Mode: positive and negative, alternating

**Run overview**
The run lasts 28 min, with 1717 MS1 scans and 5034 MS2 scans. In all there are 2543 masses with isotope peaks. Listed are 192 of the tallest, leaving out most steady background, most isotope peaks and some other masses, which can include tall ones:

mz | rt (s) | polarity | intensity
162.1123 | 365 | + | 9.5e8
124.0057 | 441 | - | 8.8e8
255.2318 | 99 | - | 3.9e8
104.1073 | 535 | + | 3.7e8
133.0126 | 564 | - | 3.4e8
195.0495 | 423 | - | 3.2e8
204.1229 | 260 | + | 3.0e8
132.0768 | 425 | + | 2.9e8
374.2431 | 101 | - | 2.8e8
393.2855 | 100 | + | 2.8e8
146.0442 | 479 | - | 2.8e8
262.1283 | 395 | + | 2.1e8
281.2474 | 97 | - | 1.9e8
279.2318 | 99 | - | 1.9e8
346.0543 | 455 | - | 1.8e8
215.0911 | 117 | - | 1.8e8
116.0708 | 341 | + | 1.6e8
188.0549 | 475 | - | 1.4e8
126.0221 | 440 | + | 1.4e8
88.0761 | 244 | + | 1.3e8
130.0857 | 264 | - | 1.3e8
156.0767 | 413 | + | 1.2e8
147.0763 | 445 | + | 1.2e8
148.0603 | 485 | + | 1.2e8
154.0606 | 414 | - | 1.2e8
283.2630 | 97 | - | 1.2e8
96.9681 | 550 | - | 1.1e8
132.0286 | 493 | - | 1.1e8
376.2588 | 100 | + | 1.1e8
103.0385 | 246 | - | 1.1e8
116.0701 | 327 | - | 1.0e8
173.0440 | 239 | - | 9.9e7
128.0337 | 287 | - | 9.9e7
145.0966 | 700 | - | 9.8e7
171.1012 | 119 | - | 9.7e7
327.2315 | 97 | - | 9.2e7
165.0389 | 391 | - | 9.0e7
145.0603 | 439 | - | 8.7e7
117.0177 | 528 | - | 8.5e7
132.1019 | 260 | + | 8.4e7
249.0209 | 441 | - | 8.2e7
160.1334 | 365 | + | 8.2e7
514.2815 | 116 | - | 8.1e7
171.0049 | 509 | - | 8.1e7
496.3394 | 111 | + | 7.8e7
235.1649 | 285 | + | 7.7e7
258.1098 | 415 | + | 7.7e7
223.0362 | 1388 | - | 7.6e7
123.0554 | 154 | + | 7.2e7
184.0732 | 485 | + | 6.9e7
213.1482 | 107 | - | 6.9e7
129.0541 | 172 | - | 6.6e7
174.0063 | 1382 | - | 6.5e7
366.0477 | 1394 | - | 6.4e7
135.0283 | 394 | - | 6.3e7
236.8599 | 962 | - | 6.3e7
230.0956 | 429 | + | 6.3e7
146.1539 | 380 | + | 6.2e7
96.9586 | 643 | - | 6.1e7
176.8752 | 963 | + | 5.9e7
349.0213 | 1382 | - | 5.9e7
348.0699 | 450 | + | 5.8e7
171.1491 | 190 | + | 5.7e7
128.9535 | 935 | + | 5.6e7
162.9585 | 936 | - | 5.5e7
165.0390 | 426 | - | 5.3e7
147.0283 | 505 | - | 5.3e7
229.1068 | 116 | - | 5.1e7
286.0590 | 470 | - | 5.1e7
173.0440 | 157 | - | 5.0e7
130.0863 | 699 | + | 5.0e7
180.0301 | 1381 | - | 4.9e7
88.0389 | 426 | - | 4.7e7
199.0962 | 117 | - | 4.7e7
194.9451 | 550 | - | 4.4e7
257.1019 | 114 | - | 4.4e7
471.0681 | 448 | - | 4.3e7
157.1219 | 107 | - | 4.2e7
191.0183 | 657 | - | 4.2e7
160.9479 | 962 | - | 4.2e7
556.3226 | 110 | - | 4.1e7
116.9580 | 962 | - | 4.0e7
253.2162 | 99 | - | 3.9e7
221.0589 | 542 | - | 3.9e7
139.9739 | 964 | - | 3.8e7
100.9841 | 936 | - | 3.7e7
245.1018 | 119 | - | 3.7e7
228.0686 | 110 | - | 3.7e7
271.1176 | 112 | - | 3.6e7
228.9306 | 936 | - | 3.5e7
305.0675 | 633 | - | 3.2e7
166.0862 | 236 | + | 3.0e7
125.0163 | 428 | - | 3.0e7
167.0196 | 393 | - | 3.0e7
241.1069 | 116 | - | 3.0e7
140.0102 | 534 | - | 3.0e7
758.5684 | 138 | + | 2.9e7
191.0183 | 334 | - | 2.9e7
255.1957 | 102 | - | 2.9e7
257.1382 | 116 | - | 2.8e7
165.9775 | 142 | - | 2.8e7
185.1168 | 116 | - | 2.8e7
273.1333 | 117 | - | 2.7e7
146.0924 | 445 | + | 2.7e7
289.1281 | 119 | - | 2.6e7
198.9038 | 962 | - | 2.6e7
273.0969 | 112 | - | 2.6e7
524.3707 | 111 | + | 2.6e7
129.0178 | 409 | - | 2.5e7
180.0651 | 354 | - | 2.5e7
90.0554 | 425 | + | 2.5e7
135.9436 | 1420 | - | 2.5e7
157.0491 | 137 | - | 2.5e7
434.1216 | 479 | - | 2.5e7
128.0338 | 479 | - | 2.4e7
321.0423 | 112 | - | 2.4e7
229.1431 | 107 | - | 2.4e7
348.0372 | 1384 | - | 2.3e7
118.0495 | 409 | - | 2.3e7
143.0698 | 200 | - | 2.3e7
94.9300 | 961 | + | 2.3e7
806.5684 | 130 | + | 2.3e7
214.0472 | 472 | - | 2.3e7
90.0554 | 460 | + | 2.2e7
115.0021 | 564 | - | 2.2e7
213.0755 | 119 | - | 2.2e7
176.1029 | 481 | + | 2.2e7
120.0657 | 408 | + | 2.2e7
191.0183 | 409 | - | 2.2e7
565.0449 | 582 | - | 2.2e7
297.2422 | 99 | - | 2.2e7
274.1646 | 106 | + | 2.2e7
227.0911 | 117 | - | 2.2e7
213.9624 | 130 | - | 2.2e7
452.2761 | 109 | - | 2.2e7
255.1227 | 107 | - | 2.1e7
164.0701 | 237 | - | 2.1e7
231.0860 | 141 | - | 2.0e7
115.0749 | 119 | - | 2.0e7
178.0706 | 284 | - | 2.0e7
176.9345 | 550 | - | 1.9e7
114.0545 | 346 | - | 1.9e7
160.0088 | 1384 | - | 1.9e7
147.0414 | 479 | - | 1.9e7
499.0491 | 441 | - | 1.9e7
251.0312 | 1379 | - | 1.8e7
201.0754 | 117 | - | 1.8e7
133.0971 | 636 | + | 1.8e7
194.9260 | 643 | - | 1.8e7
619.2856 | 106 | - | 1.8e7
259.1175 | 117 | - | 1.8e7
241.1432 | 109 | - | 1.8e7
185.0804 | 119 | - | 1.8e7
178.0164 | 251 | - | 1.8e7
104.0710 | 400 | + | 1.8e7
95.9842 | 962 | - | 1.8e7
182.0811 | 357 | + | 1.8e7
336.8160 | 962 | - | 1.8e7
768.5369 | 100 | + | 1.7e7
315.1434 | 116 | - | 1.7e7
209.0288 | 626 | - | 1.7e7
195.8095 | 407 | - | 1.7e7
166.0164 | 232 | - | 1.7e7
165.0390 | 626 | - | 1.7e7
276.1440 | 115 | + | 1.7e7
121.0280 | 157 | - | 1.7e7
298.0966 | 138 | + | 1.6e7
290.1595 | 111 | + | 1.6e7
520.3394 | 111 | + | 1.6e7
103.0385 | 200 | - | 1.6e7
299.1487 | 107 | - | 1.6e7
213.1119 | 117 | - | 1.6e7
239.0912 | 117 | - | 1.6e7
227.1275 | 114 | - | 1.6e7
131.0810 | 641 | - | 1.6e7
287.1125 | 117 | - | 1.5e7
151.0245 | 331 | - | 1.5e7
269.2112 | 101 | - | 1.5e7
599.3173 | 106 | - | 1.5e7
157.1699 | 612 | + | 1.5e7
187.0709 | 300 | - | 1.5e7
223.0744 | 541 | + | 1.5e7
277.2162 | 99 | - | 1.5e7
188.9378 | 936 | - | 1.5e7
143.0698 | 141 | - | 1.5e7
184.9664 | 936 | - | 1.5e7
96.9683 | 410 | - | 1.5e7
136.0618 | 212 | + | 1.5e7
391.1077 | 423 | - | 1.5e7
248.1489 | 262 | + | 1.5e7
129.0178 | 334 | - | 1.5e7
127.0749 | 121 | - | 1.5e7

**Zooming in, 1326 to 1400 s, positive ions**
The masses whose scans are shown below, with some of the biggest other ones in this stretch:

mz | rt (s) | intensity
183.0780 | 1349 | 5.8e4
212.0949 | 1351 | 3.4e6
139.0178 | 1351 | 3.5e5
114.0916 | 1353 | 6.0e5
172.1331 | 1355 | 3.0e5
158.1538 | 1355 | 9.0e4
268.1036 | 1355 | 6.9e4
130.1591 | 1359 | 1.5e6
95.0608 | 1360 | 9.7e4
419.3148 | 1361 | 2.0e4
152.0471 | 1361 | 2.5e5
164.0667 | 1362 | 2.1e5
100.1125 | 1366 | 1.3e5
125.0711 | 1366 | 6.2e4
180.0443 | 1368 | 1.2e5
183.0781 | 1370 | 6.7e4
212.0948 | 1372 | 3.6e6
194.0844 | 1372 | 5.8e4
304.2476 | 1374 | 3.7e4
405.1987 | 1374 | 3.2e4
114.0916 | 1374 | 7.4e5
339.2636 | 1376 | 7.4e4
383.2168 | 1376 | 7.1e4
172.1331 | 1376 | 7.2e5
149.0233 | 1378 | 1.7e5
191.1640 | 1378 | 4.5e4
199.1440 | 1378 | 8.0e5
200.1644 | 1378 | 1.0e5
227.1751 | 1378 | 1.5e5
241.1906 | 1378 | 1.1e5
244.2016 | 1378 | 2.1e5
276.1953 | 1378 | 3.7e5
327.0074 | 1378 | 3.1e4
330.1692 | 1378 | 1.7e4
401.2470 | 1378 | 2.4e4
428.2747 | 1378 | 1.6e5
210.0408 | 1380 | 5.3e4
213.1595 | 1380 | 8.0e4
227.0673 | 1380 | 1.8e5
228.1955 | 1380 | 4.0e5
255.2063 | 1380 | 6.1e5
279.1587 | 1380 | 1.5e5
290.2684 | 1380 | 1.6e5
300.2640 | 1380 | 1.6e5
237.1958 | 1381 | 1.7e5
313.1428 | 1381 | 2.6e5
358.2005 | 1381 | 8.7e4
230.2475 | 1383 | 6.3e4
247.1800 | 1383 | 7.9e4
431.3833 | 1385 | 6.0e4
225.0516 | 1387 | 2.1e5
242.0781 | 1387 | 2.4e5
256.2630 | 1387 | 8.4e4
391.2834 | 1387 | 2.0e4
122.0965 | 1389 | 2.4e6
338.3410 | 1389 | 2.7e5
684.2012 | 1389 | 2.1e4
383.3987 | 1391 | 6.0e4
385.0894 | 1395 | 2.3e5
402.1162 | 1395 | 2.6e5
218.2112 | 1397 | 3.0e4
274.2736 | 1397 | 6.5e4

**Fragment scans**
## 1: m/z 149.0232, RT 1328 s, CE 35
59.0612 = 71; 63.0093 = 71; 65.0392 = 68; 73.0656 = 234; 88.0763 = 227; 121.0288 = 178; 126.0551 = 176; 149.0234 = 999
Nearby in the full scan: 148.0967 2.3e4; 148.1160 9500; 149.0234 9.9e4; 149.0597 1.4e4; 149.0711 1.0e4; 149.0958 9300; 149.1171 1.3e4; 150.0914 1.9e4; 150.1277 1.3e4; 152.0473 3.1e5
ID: Precursor loses CO to 121.0288. The ion is C8H5O3+. May be an in-source fragment.

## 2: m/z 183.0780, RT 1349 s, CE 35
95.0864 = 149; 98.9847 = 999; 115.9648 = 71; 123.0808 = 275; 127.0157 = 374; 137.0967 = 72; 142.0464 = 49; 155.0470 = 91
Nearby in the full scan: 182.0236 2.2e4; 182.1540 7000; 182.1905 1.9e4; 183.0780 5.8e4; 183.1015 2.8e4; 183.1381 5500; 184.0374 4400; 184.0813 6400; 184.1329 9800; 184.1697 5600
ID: Precursor loses C4H8 to 127.0157. Tentatively Triethyl phosphate, CCOP(=O)(OCC)OCC (C6H15O4P, [M+H]+). Confidence 0.56. Likely class: Organic phosphoric acids and derivatives.
Candidates for C6H15O4P [M+H]+, with the chance of each:
Triethyl phosphate, CCOP(=O)(OCC)OCC (0.56)
none of these (0.44)

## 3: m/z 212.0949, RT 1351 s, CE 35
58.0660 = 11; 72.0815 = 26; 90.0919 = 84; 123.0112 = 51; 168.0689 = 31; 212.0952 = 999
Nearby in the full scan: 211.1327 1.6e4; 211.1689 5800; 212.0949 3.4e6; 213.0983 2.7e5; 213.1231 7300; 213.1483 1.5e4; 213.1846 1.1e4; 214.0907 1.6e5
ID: The ion is C7H18NO4S+. Confidence 1.00. Likely class: Organic sulfonic acids and derivatives.

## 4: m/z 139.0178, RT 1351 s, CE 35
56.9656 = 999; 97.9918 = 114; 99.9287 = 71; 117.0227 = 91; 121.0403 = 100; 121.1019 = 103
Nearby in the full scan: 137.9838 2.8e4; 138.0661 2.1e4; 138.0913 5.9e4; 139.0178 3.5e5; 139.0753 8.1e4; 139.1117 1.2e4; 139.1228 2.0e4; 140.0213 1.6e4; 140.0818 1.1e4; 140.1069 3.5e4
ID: Reads as calcium adduct ion (CaC4H7N2O+). Confidence 0.92.

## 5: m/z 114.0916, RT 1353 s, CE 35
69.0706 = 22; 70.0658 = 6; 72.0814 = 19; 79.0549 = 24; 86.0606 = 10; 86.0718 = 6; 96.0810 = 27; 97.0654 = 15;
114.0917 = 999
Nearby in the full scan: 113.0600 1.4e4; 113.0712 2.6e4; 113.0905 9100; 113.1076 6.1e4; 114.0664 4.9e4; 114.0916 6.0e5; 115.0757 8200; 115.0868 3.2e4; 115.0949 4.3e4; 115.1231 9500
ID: The ion is C6H12NO+. Confidence 1.00.

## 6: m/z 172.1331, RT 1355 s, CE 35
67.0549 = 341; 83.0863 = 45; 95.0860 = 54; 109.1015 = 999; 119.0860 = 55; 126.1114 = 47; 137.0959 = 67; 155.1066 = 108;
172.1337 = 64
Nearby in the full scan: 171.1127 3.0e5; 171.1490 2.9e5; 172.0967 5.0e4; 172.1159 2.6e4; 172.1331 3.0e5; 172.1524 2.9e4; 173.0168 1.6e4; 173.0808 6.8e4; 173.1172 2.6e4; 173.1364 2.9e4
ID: The ion is C9H18NO2+. Confidence 1.00.

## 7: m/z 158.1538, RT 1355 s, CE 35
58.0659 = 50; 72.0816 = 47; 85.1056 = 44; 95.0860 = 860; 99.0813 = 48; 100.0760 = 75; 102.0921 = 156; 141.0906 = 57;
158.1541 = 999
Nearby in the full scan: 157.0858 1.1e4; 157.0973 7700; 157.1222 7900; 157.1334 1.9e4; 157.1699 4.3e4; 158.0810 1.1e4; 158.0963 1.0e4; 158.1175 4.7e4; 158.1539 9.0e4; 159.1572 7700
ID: Precursor loses C4H8 to 102.0921. C9H20NO+; most likely C9H19NO as [M+H]+. No structure assigned. Confidence 0.72.

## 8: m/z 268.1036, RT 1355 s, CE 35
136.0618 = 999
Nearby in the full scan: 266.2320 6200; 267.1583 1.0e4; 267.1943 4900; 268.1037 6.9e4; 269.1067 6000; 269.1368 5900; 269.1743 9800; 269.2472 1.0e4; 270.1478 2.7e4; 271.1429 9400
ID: Precursor loses C5H8O4 to 136.0618. C10H14N5O4+; most likely C10H13N5O4 as [M+H]+. No structure assigned. Confidence 0.70.
Candidates for C10H13N5O4 [M+H]+, with the chance of each:
Adenosine, Nc1ncnc2c1ncn2C1OC(CO)C(O)C1O (0.15)
2-(hydroxymethyl)-5-(2-imino-1H-purin-9-yl)oxolane-3,4-diol, N=c1nc2c(c[nH]1)ncn2C1OC(CO)C(O)C1O (0.04)
Nc1nncc2c1ncn2C1OC(CO)C(O)C1O (0.03)
none of these (0.78)

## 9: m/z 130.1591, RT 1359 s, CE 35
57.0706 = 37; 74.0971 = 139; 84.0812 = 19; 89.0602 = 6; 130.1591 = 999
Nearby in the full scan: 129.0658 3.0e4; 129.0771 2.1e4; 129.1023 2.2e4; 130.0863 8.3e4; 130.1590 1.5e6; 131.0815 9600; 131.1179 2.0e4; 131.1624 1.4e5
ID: The ion is C8H20N+. Confidence 1.00.

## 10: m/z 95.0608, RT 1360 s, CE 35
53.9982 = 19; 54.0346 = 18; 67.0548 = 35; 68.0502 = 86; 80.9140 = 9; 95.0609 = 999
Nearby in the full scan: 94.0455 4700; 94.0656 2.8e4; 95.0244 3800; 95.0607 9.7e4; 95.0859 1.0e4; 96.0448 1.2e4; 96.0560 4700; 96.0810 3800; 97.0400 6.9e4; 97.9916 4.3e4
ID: Precursor loses HCN to 68.0502. C5H7N2+; most likely C5H6N2 as [M+H]+. No structure assigned. Confidence 0.74.
Candidates for C5H6N2 [M+H]+, with the chance of each:
2-methylpyrazine, Cc1cnccn1 (0.12)
1-Vinylimidazole, C=Cn1ccnc1 (0.07)
none of these (0.81)

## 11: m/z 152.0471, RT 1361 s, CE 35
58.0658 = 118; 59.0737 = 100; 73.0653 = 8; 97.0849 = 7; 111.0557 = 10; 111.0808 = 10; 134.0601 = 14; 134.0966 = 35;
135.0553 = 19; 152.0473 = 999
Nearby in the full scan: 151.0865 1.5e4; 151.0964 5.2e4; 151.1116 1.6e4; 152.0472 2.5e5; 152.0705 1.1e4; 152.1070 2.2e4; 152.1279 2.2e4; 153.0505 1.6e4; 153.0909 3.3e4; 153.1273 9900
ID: Tentatively Caprolactam, OC1=NCCCCC1 (C6H11NO, [M+K]+). Another ion of the same compound would help confirm this. Confidence 0.67.

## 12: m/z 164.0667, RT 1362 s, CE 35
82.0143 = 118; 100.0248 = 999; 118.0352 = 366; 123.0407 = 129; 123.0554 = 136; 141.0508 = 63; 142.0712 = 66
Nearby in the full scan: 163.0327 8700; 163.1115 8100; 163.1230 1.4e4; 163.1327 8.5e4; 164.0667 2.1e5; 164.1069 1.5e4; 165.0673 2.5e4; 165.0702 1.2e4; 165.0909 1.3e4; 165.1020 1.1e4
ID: Reads as magnesium adduct ion (MgC6H10N3O+). Confidence 0.56.

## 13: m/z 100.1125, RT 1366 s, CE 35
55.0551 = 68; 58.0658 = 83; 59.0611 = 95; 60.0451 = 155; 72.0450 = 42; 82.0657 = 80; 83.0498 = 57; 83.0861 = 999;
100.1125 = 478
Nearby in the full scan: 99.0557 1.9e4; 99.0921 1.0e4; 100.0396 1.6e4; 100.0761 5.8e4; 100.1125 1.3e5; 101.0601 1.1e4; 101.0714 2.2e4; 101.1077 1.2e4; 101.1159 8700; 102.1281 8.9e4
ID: The ion is C6H14N+. Confidence 1.00.

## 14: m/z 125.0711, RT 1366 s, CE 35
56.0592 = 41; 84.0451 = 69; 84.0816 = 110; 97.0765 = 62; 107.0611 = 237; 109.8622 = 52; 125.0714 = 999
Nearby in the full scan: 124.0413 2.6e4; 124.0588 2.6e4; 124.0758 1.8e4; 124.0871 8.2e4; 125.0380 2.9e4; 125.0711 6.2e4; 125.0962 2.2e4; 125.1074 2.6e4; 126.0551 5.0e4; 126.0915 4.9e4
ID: C6H9N2O+; most likely C6H8N2O as [M+H]+. No structure assigned. Confidence 0.92.

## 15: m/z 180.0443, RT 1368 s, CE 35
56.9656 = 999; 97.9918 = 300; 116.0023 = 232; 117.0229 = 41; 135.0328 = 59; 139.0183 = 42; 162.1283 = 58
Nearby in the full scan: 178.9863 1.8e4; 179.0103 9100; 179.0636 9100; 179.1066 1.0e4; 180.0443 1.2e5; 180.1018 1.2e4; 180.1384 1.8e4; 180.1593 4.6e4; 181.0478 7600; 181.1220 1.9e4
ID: Reads as calcium adduct ion (CaC6H10N3O+). Confidence 0.90.

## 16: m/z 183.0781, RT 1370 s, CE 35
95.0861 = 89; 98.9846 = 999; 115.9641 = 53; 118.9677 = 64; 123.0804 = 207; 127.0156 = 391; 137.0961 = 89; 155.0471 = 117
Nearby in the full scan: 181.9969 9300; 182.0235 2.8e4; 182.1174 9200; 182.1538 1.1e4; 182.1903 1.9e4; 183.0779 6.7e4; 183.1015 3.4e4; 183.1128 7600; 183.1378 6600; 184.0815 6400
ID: Precursor loses C2H4 to 155.0471, C4H8 to 127.0156. Tentatively Triethyl phosphate, CCOP(=O)(OCC)OCC (C6H15O4P, [M+H]+). Confidence 0.56. Likely class: Organic phosphoric acids and derivatives.
Candidates for C6H15O4P [M+H]+, with the chance of each:
Triethyl phosphate, CCOP(=O)(OCC)OCC (0.56)
none of these (0.44)

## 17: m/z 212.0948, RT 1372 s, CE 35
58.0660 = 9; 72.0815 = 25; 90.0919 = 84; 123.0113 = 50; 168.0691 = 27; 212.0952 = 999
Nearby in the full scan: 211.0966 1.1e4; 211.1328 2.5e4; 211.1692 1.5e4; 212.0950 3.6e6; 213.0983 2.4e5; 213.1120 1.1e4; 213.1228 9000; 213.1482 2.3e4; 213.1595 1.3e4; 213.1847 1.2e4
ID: The ion is C7H18NO4S+. Confidence 1.00. Likely class: Organic sulfonic acids and derivatives.

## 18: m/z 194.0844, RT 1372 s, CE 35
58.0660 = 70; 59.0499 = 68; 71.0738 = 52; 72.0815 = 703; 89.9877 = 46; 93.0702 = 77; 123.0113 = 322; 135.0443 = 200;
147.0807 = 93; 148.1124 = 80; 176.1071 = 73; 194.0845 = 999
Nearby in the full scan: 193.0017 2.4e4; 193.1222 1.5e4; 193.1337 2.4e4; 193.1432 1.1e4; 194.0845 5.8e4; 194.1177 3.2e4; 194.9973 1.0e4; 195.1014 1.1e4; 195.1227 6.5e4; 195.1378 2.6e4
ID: Tentative composition C7H16NO3S+. Confidence 0.77.

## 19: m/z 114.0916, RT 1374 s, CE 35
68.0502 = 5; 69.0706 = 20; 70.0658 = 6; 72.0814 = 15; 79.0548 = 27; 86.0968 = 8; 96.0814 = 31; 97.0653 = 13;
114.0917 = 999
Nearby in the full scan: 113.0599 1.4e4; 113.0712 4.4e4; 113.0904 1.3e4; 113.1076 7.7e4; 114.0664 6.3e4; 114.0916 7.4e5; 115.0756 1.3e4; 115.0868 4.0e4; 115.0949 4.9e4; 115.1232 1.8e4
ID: Precursor loses H2O to 96.0814, H2O + NH3 to 79.0548, C2H2O to 72.0814, CH3NO to 69.0706. Likely Caprolactam, OC1=NCCCCC1 (C6H11NO, [M+H]+). Confidence 0.71.
Candidates for C6H11NO [M+H]+, with the chance of each:
Caprolactam, OC1=NCCCCC1 (0.71)
none of these (0.29)

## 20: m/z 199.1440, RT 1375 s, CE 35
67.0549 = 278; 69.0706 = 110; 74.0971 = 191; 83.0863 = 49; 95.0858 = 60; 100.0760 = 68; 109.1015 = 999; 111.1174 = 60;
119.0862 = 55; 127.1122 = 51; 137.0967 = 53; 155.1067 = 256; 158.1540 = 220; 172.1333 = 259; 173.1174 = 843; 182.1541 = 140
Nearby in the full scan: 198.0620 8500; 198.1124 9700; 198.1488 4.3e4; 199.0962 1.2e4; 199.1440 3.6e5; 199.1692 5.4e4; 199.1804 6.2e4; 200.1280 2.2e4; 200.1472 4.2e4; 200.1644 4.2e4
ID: The ion is C10H19N2O2+. Confidence 0.96.

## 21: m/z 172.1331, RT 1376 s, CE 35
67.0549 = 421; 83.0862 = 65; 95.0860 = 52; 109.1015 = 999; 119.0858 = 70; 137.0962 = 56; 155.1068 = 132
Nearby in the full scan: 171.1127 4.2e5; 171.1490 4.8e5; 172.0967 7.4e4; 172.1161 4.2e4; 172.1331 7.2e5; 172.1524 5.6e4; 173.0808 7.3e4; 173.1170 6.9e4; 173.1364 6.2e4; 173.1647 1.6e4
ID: The ion is C9H18NO2+. Confidence 1.00.

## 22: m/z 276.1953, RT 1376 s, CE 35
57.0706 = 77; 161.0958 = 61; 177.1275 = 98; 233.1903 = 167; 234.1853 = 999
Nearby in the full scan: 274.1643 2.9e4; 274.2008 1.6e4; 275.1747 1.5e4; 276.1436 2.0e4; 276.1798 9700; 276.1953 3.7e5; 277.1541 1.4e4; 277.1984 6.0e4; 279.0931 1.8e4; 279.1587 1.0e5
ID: The ion is C17H26NO2+. Confidence 0.99.

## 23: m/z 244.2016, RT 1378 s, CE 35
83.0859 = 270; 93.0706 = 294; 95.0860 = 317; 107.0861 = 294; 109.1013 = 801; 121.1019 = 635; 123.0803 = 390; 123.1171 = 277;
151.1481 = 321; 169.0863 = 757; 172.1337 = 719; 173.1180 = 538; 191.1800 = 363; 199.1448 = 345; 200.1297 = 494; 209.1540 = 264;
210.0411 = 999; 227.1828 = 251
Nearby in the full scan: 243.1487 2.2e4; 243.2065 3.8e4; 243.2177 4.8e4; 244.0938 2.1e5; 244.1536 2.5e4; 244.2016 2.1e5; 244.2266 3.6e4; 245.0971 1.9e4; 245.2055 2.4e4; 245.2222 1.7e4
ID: Precursor loses C2H7N to 199.1448. By mass alone: 93.0706 C7H9+, 83.0859 C6H11+. Formula: undetermined. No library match. The spectrum may be mixed.

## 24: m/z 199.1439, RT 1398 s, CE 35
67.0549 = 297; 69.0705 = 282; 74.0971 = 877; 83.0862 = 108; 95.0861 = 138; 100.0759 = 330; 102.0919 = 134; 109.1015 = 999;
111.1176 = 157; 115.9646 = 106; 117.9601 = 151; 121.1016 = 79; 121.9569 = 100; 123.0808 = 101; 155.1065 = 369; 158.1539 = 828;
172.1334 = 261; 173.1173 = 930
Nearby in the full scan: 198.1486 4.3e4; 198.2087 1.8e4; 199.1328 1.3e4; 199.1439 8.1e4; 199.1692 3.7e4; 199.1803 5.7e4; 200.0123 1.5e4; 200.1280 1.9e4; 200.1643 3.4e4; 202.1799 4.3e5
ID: The ion is C10H19N2O2+. Confidence 0.96.

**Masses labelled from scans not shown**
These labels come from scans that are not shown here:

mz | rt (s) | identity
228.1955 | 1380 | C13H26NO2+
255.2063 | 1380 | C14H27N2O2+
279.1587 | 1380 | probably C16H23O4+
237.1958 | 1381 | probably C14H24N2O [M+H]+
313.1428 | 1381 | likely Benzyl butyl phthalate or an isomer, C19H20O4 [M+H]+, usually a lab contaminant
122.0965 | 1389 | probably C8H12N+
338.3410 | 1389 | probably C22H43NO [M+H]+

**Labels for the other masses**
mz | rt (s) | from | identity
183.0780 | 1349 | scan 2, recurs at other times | tentatively Triethyl phosphate, C6H15O4P [M+H]+, usually a lab contaminant (perhaps background, or a peak's tail)
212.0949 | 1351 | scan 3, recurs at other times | C7H18NO4S+ (perhaps background, or a peak's tail)
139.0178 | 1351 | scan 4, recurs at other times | probably a calcium adduct ion (perhaps background, or a peak's tail)
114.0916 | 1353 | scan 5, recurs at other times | C6H12NO+ (perhaps background, or a peak's tail)
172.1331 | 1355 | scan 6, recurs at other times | C9H18NO2+ (perhaps background, or a peak's tail)
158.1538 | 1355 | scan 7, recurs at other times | probably C9H19NO [M+H]+ (perhaps background, or a peak's tail)
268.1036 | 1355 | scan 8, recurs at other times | probably C10H13N5O4 [M+H]+ (perhaps background, or a peak's tail)
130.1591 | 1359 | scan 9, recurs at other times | C8H20N+ (perhaps background, or a peak's tail)
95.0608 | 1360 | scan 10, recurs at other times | probably C5H6N2 [M+H]+ (perhaps background, or a peak's tail)
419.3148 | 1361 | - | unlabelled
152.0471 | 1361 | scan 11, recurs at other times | tentatively Caprolactam, C6H11NO [M+K]+, usually a lab contaminant (perhaps background, or a peak's tail)
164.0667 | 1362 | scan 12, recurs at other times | probably a magnesium adduct ion (perhaps background, or a peak's tail)
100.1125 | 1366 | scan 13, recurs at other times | C6H14N+ (perhaps background, or a peak's tail)
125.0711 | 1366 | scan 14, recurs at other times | probably C6H8N2O [M+H]+ (perhaps background, or a peak's tail)
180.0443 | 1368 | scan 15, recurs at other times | probably a calcium adduct ion (perhaps background, or a peak's tail)
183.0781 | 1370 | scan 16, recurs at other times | tentatively Triethyl phosphate, C6H15O4P [M+H]+, usually a lab contaminant (perhaps background, or a peak's tail)
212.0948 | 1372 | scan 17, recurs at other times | C7H18NO4S+ (perhaps background, or a peak's tail)
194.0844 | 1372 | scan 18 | tentatively C7H16NO3S+
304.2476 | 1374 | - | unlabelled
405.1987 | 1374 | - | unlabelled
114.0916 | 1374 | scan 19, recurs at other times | likely Caprolactam, C6H11NO [M+H]+, usually a lab contaminant (perhaps background, or a peak's tail)
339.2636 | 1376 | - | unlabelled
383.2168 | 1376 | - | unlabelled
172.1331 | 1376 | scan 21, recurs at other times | C9H18NO2+ (perhaps background, or a peak's tail)
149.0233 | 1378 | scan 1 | probably C8H5O3+
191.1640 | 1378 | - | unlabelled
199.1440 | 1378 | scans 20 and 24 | C10H19N2O2+
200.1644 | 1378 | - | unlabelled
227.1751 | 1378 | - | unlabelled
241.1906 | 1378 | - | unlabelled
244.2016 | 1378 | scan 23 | unlabelled
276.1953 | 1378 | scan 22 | C17H26NO2+
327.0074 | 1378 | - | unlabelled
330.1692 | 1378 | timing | probably [M+NH4]+ of the molecule that gives 313.1428 (likely Benzyl butyl phthalate or an isomer), usually a lab contaminant
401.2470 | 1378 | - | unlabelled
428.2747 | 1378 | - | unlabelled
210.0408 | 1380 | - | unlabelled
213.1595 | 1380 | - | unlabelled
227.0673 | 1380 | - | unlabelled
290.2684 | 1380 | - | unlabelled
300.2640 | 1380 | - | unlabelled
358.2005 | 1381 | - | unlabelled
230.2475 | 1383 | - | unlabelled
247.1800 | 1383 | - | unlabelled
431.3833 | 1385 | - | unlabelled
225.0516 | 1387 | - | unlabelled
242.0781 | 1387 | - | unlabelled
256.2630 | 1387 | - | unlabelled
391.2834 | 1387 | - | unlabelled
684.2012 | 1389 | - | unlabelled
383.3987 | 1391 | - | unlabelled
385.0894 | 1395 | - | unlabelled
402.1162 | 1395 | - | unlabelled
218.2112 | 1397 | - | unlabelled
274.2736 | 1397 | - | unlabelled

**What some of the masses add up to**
- At 1381 s, 2 masses probably come from one molecule, likely Benzyl butyl phthalate or an isomer (C19H20O4), usually a lab contaminant: 313.1428 [M+H]+ and 330.1692 [M+NH4]+.